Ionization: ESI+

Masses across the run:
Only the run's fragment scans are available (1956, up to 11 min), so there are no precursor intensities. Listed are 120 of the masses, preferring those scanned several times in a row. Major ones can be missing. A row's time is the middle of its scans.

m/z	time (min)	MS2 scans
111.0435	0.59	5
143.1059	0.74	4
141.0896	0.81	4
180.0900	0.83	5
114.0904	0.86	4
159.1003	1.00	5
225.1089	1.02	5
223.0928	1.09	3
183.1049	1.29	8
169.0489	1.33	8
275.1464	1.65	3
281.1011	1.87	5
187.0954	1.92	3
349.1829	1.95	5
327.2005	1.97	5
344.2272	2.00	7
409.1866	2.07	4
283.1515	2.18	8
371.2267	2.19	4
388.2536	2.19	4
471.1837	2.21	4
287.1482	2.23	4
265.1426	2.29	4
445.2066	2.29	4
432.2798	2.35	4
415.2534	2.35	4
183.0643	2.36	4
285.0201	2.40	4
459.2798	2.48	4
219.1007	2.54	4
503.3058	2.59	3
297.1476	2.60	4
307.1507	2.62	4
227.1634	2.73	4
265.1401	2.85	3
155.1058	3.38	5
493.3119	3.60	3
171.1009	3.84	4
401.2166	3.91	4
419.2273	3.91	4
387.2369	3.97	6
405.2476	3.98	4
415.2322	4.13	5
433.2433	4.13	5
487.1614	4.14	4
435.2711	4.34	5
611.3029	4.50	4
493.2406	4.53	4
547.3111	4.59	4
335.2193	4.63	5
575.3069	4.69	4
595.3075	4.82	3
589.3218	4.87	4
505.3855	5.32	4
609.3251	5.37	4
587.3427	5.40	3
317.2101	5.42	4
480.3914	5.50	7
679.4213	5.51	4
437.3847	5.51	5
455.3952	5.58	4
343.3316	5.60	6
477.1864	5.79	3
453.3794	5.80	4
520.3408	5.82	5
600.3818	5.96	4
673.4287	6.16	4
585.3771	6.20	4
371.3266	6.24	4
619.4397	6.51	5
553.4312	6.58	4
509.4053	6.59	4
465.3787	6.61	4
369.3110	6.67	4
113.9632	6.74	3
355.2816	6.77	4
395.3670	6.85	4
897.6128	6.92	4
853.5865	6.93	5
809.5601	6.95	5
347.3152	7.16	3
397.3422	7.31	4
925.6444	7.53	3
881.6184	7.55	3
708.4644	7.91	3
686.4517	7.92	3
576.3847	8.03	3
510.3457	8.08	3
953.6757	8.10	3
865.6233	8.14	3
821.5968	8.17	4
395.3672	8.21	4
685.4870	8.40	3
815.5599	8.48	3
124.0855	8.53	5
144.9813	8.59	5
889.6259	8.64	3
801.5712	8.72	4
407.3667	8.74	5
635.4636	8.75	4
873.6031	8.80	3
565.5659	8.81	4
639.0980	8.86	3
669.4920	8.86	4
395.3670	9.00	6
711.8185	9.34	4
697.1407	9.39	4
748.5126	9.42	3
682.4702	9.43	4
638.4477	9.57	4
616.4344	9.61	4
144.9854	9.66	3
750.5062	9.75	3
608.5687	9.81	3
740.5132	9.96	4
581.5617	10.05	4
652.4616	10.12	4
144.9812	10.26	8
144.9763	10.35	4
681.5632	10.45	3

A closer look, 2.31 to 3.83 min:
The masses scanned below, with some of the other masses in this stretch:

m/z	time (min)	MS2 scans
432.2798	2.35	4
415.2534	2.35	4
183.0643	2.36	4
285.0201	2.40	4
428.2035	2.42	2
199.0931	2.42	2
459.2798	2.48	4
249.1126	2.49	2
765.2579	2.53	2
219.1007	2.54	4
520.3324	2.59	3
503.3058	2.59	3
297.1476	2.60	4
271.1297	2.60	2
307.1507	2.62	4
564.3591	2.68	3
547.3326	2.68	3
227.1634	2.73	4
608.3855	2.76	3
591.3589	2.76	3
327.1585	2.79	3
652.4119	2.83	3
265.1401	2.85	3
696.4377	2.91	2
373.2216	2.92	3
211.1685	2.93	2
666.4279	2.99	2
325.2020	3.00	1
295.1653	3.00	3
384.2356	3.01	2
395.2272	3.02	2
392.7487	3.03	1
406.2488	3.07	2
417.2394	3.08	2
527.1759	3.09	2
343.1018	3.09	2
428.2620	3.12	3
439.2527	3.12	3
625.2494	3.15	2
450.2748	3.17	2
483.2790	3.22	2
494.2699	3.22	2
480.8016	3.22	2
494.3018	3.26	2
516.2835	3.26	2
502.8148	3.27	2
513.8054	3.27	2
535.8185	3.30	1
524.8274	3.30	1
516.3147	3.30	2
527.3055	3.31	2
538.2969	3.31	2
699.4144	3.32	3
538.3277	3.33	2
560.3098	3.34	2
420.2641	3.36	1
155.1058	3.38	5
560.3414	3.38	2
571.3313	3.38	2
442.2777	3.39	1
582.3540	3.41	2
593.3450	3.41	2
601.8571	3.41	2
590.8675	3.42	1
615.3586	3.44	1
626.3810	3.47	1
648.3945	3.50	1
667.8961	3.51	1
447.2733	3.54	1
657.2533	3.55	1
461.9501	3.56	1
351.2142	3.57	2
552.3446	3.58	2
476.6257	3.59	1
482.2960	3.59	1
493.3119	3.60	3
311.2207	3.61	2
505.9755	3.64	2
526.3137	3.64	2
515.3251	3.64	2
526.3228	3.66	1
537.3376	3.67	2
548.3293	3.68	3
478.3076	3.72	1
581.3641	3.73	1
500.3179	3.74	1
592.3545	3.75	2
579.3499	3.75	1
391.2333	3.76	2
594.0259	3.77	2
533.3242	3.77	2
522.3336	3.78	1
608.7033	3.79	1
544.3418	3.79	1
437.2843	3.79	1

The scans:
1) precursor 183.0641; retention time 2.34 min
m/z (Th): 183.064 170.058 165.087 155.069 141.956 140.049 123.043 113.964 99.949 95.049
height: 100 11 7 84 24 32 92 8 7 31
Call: Tentatively Syringaldehyde, COc1cc(C=O)cc(OC)c1O or a related isomer (C9H10O4, [M+H]+). This scan alone may not settle the call.
Chance of each structure for C9H10O4 [M+H]+:
- Syringaldehyde, COc1cc(C=O)cc(OC)c1O: 0.23
- 2,5-dimethoxy-4-oxocyclohexa-1,5-diene-1-carbaldehyde, COC1=CC(C=O)=C(OC)CC1=O: 0.16
- COC1=C(OC)C2OC2(C=O)C=C1: 0.11
- 3,4-Dimethoxy-5-hydroxybenzaldehyde, COc1cc(C=O)cc(O)c1OC: 0.06
- 2-hydroxy-4,6-dimethoxybenzaldehyde, COc1cc(O)c(C=O)c(OC)c1: 0.05
- other: 0.39

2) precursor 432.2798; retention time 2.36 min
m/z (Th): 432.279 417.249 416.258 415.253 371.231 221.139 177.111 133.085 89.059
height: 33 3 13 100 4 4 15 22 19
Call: Assigned product ions: 415.253 C18H39O10+, 133.085 C6H13O3+. Likely Nonaethylene glycol, OCCOCCOCCOCCOCCOCCOCCOCCOCCO (C18H38O10, [M+NH4]+). Class: Organooxygen compounds.
Chance of each structure for C18H38O10 [M+NH4]+:
- Nonaethylene glycol, OCCOCCOCCOCCOCCOCCOCCOCCOCCO: 0.87
- other: 0.13

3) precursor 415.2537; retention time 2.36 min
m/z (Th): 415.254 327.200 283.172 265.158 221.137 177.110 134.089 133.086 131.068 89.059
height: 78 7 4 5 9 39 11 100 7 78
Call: Comes out with scan 2, and the two masses fit one molecule, C18H38O10, as [M+NH4]+ there and [M+H]+ here. Going by this scan only: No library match. No formula scored well. Small ions: 133.086 C6H13O3+, 89.059 C4H9O2+. Commonly read as 133.086 (polyethylene glycol unit), 89.059 (polyethylene glycol unit), though other structures fit.

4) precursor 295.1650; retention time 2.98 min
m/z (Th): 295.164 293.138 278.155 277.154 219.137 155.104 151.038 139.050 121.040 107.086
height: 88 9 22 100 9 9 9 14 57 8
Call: C15H23N2O4+; most likely C15H22N2O4 as [M+H]+. No structure assigned.

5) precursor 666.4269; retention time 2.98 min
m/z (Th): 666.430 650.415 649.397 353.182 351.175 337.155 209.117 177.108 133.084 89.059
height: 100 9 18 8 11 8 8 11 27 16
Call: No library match. No formula scored well. Losses from the precursor: NH3 to 649.397. Small ions: 89.059 C4H9O2+. Commonly read as 89.059 (polyethylene glycol unit), though other structures fit.

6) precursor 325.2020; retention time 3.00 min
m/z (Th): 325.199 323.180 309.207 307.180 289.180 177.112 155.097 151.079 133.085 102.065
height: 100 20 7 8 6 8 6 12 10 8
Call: Best ion formula, uncertain: C18H29O5+. This scan alone may not settle the call.

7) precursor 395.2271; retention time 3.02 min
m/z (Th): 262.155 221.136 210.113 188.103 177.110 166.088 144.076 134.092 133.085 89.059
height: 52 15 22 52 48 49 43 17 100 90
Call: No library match. No formula scored well. Small ions: 144.076 C5H10N3O2+, 133.085 C6H13O3+, 89.059 C4H9O2+. Commonly read as 133.085 (polyethylene glycol unit), 89.059 (polyethylene glycol unit), though other structures fit.

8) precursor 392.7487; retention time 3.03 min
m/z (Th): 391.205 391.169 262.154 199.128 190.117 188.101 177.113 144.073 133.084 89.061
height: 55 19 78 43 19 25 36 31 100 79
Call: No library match. No formula scored well.

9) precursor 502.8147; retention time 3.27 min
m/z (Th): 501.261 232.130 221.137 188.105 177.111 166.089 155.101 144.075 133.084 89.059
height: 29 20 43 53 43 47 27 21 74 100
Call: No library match. No formula scored well. Small ions: 144.075 C5H10N3O2+, 89.059 C4H9O2+. Commonly read as 89.059 (polyethylene glycol unit), though other structures fit.

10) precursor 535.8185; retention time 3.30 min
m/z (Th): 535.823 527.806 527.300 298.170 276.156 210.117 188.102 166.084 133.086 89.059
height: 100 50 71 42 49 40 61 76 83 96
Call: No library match. No formula scored well. Small ions: 89.059 C4H9O2+. Commonly read as 89.059 (polyethylene glycol unit), though other structures fit.

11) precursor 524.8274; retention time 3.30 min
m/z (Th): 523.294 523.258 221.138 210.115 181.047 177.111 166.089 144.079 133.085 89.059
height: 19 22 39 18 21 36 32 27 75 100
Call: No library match. No formula scored well. Small ions: 89.059 C4H9O2+. Commonly read as 89.059 (polyethylene glycol unit), though other structures fit.

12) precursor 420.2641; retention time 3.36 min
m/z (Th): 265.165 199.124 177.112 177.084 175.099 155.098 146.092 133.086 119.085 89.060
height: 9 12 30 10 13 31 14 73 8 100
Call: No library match. No formula scored well. Small ions: 133.086 C6H13O3+, 119.085 C9H11+, 89.060 C4H9O2+. Commonly read as 133.086 (polyethylene glycol unit), 89.060 (polyethylene glycol unit), though other structures fit.

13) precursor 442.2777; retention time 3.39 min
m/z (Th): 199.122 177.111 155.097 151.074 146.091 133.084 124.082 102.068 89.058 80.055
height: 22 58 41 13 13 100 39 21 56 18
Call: Best ion formula, uncertain: C23H40NO7+. This scan alone may not settle the call.

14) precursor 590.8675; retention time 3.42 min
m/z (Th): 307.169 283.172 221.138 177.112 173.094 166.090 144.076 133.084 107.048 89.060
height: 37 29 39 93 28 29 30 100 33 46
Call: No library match. No formula scored well. Small ions: 144.076 C5H10N3O2+, 107.048 C7H7O+, 89.060 C4H9O2+. Commonly read as 89.060 (polyethylene glycol unit), though other structures fit.

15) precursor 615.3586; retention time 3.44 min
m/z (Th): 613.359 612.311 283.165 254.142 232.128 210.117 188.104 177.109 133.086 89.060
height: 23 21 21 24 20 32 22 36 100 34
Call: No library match. No formula scored well. Small ions: 133.086 C6H13O3+. Commonly read as 133.086 (polyethylene glycol unit), though other structures fit.

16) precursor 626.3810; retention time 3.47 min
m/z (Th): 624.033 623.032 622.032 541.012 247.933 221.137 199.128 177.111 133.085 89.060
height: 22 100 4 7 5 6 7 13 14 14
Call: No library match. No formula scored well. Small ions: 133.085 C6H13O3+, 89.060 C4H9O2+.

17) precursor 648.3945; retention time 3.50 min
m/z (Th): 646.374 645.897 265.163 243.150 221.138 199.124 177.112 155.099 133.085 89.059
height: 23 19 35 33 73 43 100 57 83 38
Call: Best ion formula, uncertain: C32H58NO12+. This scan alone may not settle the call.

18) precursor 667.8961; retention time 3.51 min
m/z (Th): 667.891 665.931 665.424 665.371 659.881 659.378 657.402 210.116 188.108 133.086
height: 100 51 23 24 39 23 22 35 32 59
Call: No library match. No formula scored well. Small ions: 133.086 C6H13O3+. Commonly read as 133.086 (polyethylene glycol unit), though other structures fit.

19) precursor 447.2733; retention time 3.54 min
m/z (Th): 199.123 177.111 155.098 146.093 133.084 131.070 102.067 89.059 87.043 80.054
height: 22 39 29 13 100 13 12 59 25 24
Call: Best ion formula, uncertain: C26H39O6+. This scan alone may not settle the call. Some main peaks are unassigned, so the spectrum may be mixed.

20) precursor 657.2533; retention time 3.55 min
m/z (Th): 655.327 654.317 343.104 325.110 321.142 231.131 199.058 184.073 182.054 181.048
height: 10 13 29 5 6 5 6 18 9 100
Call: Best ion formula, uncertain: C34H41O13+. This scan alone may not settle the call.

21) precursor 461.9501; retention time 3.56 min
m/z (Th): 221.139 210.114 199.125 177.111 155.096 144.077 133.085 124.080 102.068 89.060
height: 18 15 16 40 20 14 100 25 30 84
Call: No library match. No formula scored well. Small ions: 133.085 C6H13O3+, 89.060 C4H9O2+. Commonly read as 133.085 (polyethylene glycol unit), 89.060 (polyethylene glycol unit), though other structures fit.

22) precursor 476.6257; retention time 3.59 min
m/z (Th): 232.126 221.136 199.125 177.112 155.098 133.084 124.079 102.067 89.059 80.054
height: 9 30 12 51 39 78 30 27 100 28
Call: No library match. No formula scored well. Small ions: 89.059 C4H9O2+. Commonly read as 89.059 (polyethylene glycol unit), though other structures fit.

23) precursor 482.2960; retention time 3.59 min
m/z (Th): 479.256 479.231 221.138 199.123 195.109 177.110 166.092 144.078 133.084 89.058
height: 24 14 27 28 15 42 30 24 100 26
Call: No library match. No formula scored well.

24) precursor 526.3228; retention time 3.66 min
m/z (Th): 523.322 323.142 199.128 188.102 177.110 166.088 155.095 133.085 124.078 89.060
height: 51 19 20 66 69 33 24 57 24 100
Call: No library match. No formula scored well. Small ions: 133.085 C6H13O3+. Commonly read as 133.085 (polyethylene glycol unit), though other structures fit.

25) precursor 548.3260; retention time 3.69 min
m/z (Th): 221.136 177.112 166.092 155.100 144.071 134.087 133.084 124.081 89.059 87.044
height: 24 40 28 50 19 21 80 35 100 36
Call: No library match. No formula scored well. Small ions: 89.059 C4H9O2+. Commonly read as 89.059 (polyethylene glycol unit), though other structures fit.

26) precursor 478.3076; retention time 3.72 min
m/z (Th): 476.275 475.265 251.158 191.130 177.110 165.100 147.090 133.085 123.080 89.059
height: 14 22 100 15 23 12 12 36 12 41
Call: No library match. No formula scored well. Small ions: 133.085 C6H13O3+, 123.080 C8H11O+, 89.059 C4H9O2+. Commonly read as 133.085 (polyethylene glycol unit), 89.059 (polyethylene glycol unit), though other structures fit.

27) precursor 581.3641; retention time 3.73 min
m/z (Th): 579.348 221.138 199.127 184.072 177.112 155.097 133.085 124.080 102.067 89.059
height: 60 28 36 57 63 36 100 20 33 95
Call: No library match. No formula scored well. Small ions: 133.085 C6H13O3+, 89.059 C4H9O2+. Commonly read as 133.085 (polyethylene glycol unit), 89.059 (polyethylene glycol unit), though other structures fit.

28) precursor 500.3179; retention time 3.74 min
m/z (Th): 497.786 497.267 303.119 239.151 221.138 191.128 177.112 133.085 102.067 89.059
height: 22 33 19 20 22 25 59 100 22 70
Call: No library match. No formula scored well. Small ions: 133.085 C6H13O3+, 89.059 C4H9O2+. Commonly read as 133.085 (polyethylene glycol unit), 89.059 (polyethylene glycol unit), though other structures fit.

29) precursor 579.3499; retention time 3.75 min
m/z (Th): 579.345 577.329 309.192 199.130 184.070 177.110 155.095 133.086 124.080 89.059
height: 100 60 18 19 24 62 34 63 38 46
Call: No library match. No formula scored well. Small ions: 133.086 C6H13O3+, 89.059 C4H9O2+. Commonly read as 133.086 (polyethylene glycol unit), 89.059 (polyethylene glycol unit), though other structures fit.

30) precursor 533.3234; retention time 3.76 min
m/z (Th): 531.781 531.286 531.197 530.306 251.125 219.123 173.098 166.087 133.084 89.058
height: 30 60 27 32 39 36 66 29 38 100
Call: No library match. No formula scored well.

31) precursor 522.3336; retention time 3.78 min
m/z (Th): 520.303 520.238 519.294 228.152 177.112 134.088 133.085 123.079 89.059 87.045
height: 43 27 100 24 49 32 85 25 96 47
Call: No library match. No formula scored well. Small ions: 133.085 C6H13O3+, 89.059 C4H9O2+. Commonly read as 133.085 (polyethylene glycol unit), 89.059 (polyethylene glycol unit), though other structures fit.

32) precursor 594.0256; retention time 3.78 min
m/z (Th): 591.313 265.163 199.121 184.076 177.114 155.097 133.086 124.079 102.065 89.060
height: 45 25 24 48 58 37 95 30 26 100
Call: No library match. No formula scored well. Small ions: 133.086 C6H13O3+, 102.065 C3H8N3O+, 89.060 C4H9O2+. Commonly read as 133.086 (polyethylene glycol unit), 89.060 (polyethylene glycol unit), though other structures fit.

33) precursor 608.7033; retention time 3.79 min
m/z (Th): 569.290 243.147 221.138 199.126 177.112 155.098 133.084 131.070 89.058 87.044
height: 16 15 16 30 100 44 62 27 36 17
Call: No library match. No formula scored well. Small ions: 131.070 C6H11O3+, 87.044 C4H7O2+.

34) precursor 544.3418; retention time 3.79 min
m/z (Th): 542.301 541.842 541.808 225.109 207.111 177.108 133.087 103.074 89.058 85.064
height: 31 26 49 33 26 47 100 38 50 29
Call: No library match. No formula scored well. Small ions: 89.058 C4H9O2+. Commonly read as 89.058 (polyethylene glycol unit), though other structures fit.

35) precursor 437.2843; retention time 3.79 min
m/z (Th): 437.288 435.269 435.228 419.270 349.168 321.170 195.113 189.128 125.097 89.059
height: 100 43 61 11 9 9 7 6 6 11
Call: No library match. No formula scored well. Losses from the precursor: H2O to 419.270. Small ions: 89.059 C4H9O2+. Commonly read as 89.059 (polyethylene glycol unit), though other structures fit.

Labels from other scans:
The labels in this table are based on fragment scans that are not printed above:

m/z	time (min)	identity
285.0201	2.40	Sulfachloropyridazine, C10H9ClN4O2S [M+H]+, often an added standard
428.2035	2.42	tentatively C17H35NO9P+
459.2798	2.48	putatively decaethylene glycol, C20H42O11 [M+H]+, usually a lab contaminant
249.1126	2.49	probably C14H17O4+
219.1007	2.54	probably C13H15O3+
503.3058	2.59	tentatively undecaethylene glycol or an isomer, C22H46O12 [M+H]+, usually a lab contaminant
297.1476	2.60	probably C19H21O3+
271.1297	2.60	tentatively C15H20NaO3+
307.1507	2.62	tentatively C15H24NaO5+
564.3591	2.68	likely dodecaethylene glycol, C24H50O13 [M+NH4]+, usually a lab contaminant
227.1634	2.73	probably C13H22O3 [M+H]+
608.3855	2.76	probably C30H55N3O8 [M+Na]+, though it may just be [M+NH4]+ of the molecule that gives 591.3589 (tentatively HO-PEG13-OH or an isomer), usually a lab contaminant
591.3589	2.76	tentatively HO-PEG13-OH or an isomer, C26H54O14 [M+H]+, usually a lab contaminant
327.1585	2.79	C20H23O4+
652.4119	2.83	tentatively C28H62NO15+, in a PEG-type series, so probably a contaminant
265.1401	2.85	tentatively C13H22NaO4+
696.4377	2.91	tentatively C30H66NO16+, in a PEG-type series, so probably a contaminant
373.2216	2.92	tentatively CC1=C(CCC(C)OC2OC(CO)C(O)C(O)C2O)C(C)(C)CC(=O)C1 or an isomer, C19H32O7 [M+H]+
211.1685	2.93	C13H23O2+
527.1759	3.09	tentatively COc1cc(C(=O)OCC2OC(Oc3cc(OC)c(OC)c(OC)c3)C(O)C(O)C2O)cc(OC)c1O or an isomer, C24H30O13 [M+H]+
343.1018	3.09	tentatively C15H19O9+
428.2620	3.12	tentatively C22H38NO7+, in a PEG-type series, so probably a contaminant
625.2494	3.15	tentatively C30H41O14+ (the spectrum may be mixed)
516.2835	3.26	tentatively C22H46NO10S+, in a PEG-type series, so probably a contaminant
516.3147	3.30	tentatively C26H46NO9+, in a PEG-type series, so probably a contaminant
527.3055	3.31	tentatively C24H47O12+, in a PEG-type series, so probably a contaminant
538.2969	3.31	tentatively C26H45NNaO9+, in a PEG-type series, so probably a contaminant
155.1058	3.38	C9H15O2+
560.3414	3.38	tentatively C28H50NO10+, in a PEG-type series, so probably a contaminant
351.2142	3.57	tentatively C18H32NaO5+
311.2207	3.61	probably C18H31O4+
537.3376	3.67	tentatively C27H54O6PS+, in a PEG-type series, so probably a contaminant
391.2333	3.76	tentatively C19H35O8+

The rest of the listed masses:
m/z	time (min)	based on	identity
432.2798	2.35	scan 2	likely Nonaethylene glycol, C18H38O10 [M+NH4]+, usually a lab contaminant
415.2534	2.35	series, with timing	probably [M+H]+ of the molecule that gives 432.2798 (likely Nonaethylene glycol), usually a lab contaminant
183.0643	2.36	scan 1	tentatively Syringaldehyde or an isomer, C9H10O4 [M+H]+
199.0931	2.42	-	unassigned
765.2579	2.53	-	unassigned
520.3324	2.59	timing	probably [M+NH4]+ of the molecule that gives 503.3058 (tentatively undecaethylene glycol or an isomer), usually a lab contaminant
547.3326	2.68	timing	probably [M+H]+ of the molecule that gives 564.3591 (likely dodecaethylene glycol), usually a lab contaminant
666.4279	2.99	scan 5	unassigned
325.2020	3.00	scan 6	tentatively C18H29O5+
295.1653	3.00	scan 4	probably C15H22N2O4 [M+H]+
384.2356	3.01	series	probably a PEG-type polymer or detergent, in a series 44.026 Da apart in neutral mass
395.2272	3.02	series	probably a PEG-type polymer or detergent, in a series 44.026 Da apart in neutral mass
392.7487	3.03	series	probably a PEG-type polymer or detergent, in a series 44.026 Da apart in neutral mass
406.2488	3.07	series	probably a PEG-type polymer or detergent, in a series 44.026 Da apart in neutral mass
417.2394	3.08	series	probably a PEG-type polymer or detergent, in a series 44.026 Da apart in neutral mass
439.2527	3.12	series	probably a PEG-type polymer or detergent, in a series 44.026 Da apart in neutral mass
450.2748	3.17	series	probably a PEG-type polymer or detergent, in a series 44.026 Da apart in neutral mass
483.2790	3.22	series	probably a PEG-type polymer or detergent, in a series 44.026 Da apart in neutral mass
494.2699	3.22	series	probably a PEG-type polymer or detergent, in a series 44.026 Da apart in neutral mass
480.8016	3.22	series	probably a PEG-type polymer or detergent, in a series 44.026 Da apart in neutral mass
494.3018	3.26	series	probably a PEG-type polymer or detergent, in a series 44.026 Da apart in neutral mass
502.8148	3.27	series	probably a PEG-type polymer or detergent, in a series 44.026 Da apart in neutral mass
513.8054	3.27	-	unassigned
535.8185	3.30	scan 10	unassigned
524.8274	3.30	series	probably a PEG-type polymer or detergent, in a series 44.026 Da apart in neutral mass
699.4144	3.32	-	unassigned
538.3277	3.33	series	probably a PEG-type polymer or detergent, in a series 44.026 Da apart in neutral mass
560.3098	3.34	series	probably a PEG-type polymer or detergent, in a series 44.026 Da apart in neutral mass
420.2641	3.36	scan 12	unassigned
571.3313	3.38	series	probably a PEG-type polymer or detergent, in a series 44.026 Da apart in neutral mass
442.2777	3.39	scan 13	tentatively C23H40NO7+
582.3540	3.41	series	probably a PEG-type polymer or detergent, in a series 44.026 Da apart in neutral mass
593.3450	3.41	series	probably a PEG-type polymer or detergent, in a series 44.026 Da apart in neutral mass
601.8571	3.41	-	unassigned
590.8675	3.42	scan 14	unassigned
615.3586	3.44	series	probably a PEG-type polymer or detergent, in a series 44.026 Da apart in neutral mass
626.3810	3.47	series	probably a PEG-type polymer or detergent, in a series 44.026 Da apart in neutral mass
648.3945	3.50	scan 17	tentatively C32H58NO12+, in a PEG-type series, so probably a contaminant
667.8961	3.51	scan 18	unassigned
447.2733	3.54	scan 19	tentatively C26H39O6+ (the spectrum may be mixed)
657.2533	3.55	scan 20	tentatively C34H41O13+
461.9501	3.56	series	probably a PEG-type polymer or detergent, in a series 44.026 Da apart in neutral mass
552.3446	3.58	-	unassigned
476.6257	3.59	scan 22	unassigned
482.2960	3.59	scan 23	unassigned
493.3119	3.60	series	probably a PEG-type polymer or detergent, in a series 44.026 Da apart in neutral mass
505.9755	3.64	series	probably a PEG-type polymer or detergent, in a series 44.026 Da apart in neutral mass
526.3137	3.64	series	probably a PEG-type polymer or detergent, in a series 44.026 Da apart in neutral mass
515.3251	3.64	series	probably a PEG-type polymer or detergent, in a series 44.026 Da apart in neutral mass
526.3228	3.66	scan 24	unassigned
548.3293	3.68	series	probably a PEG-type polymer or detergent, in a series 44.026 Da apart in neutral mass
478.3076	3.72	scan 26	unassigned
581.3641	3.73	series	probably a PEG-type polymer or detergent, in a series 44.026 Da apart in neutral mass
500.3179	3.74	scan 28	unassigned
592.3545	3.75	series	probably a PEG-type polymer or detergent, in a series 44.026 Da apart in neutral mass
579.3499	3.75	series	probably a PEG-type polymer or detergent, in a series 44.026 Da apart in neutral mass
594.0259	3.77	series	probably a PEG-type polymer or detergent, in a series 44.026 Da apart in neutral mass
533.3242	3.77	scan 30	unassigned
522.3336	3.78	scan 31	unassigned
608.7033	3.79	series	probably a PEG-type polymer or detergent, in a series 44.026 Da apart in neutral mass
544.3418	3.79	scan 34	unassigned
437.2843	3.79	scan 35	unassigned

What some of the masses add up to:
- At 2.35 min, 2 masses probably come from one molecule, likely Nonaethylene glycol (C18H38O10), usually a lab contaminant: 432.2798 [M+NH4]+ and 415.2534 [M+H]+.
- At 2.59 min, 2 masses probably come from one molecule, tentatively undecaethylene glycol or an isomer (C22H46O12), usually a lab contaminant: 503.3058 [M+H]+ and 520.3324 [M+NH4]+.
- At 2.68 min, 2 masses probably come from one molecule, likely dodecaethylene glycol (C24H50O13), usually a lab contaminant: 564.3591 [M+NH4]+ and 547.3326 [M+H]+.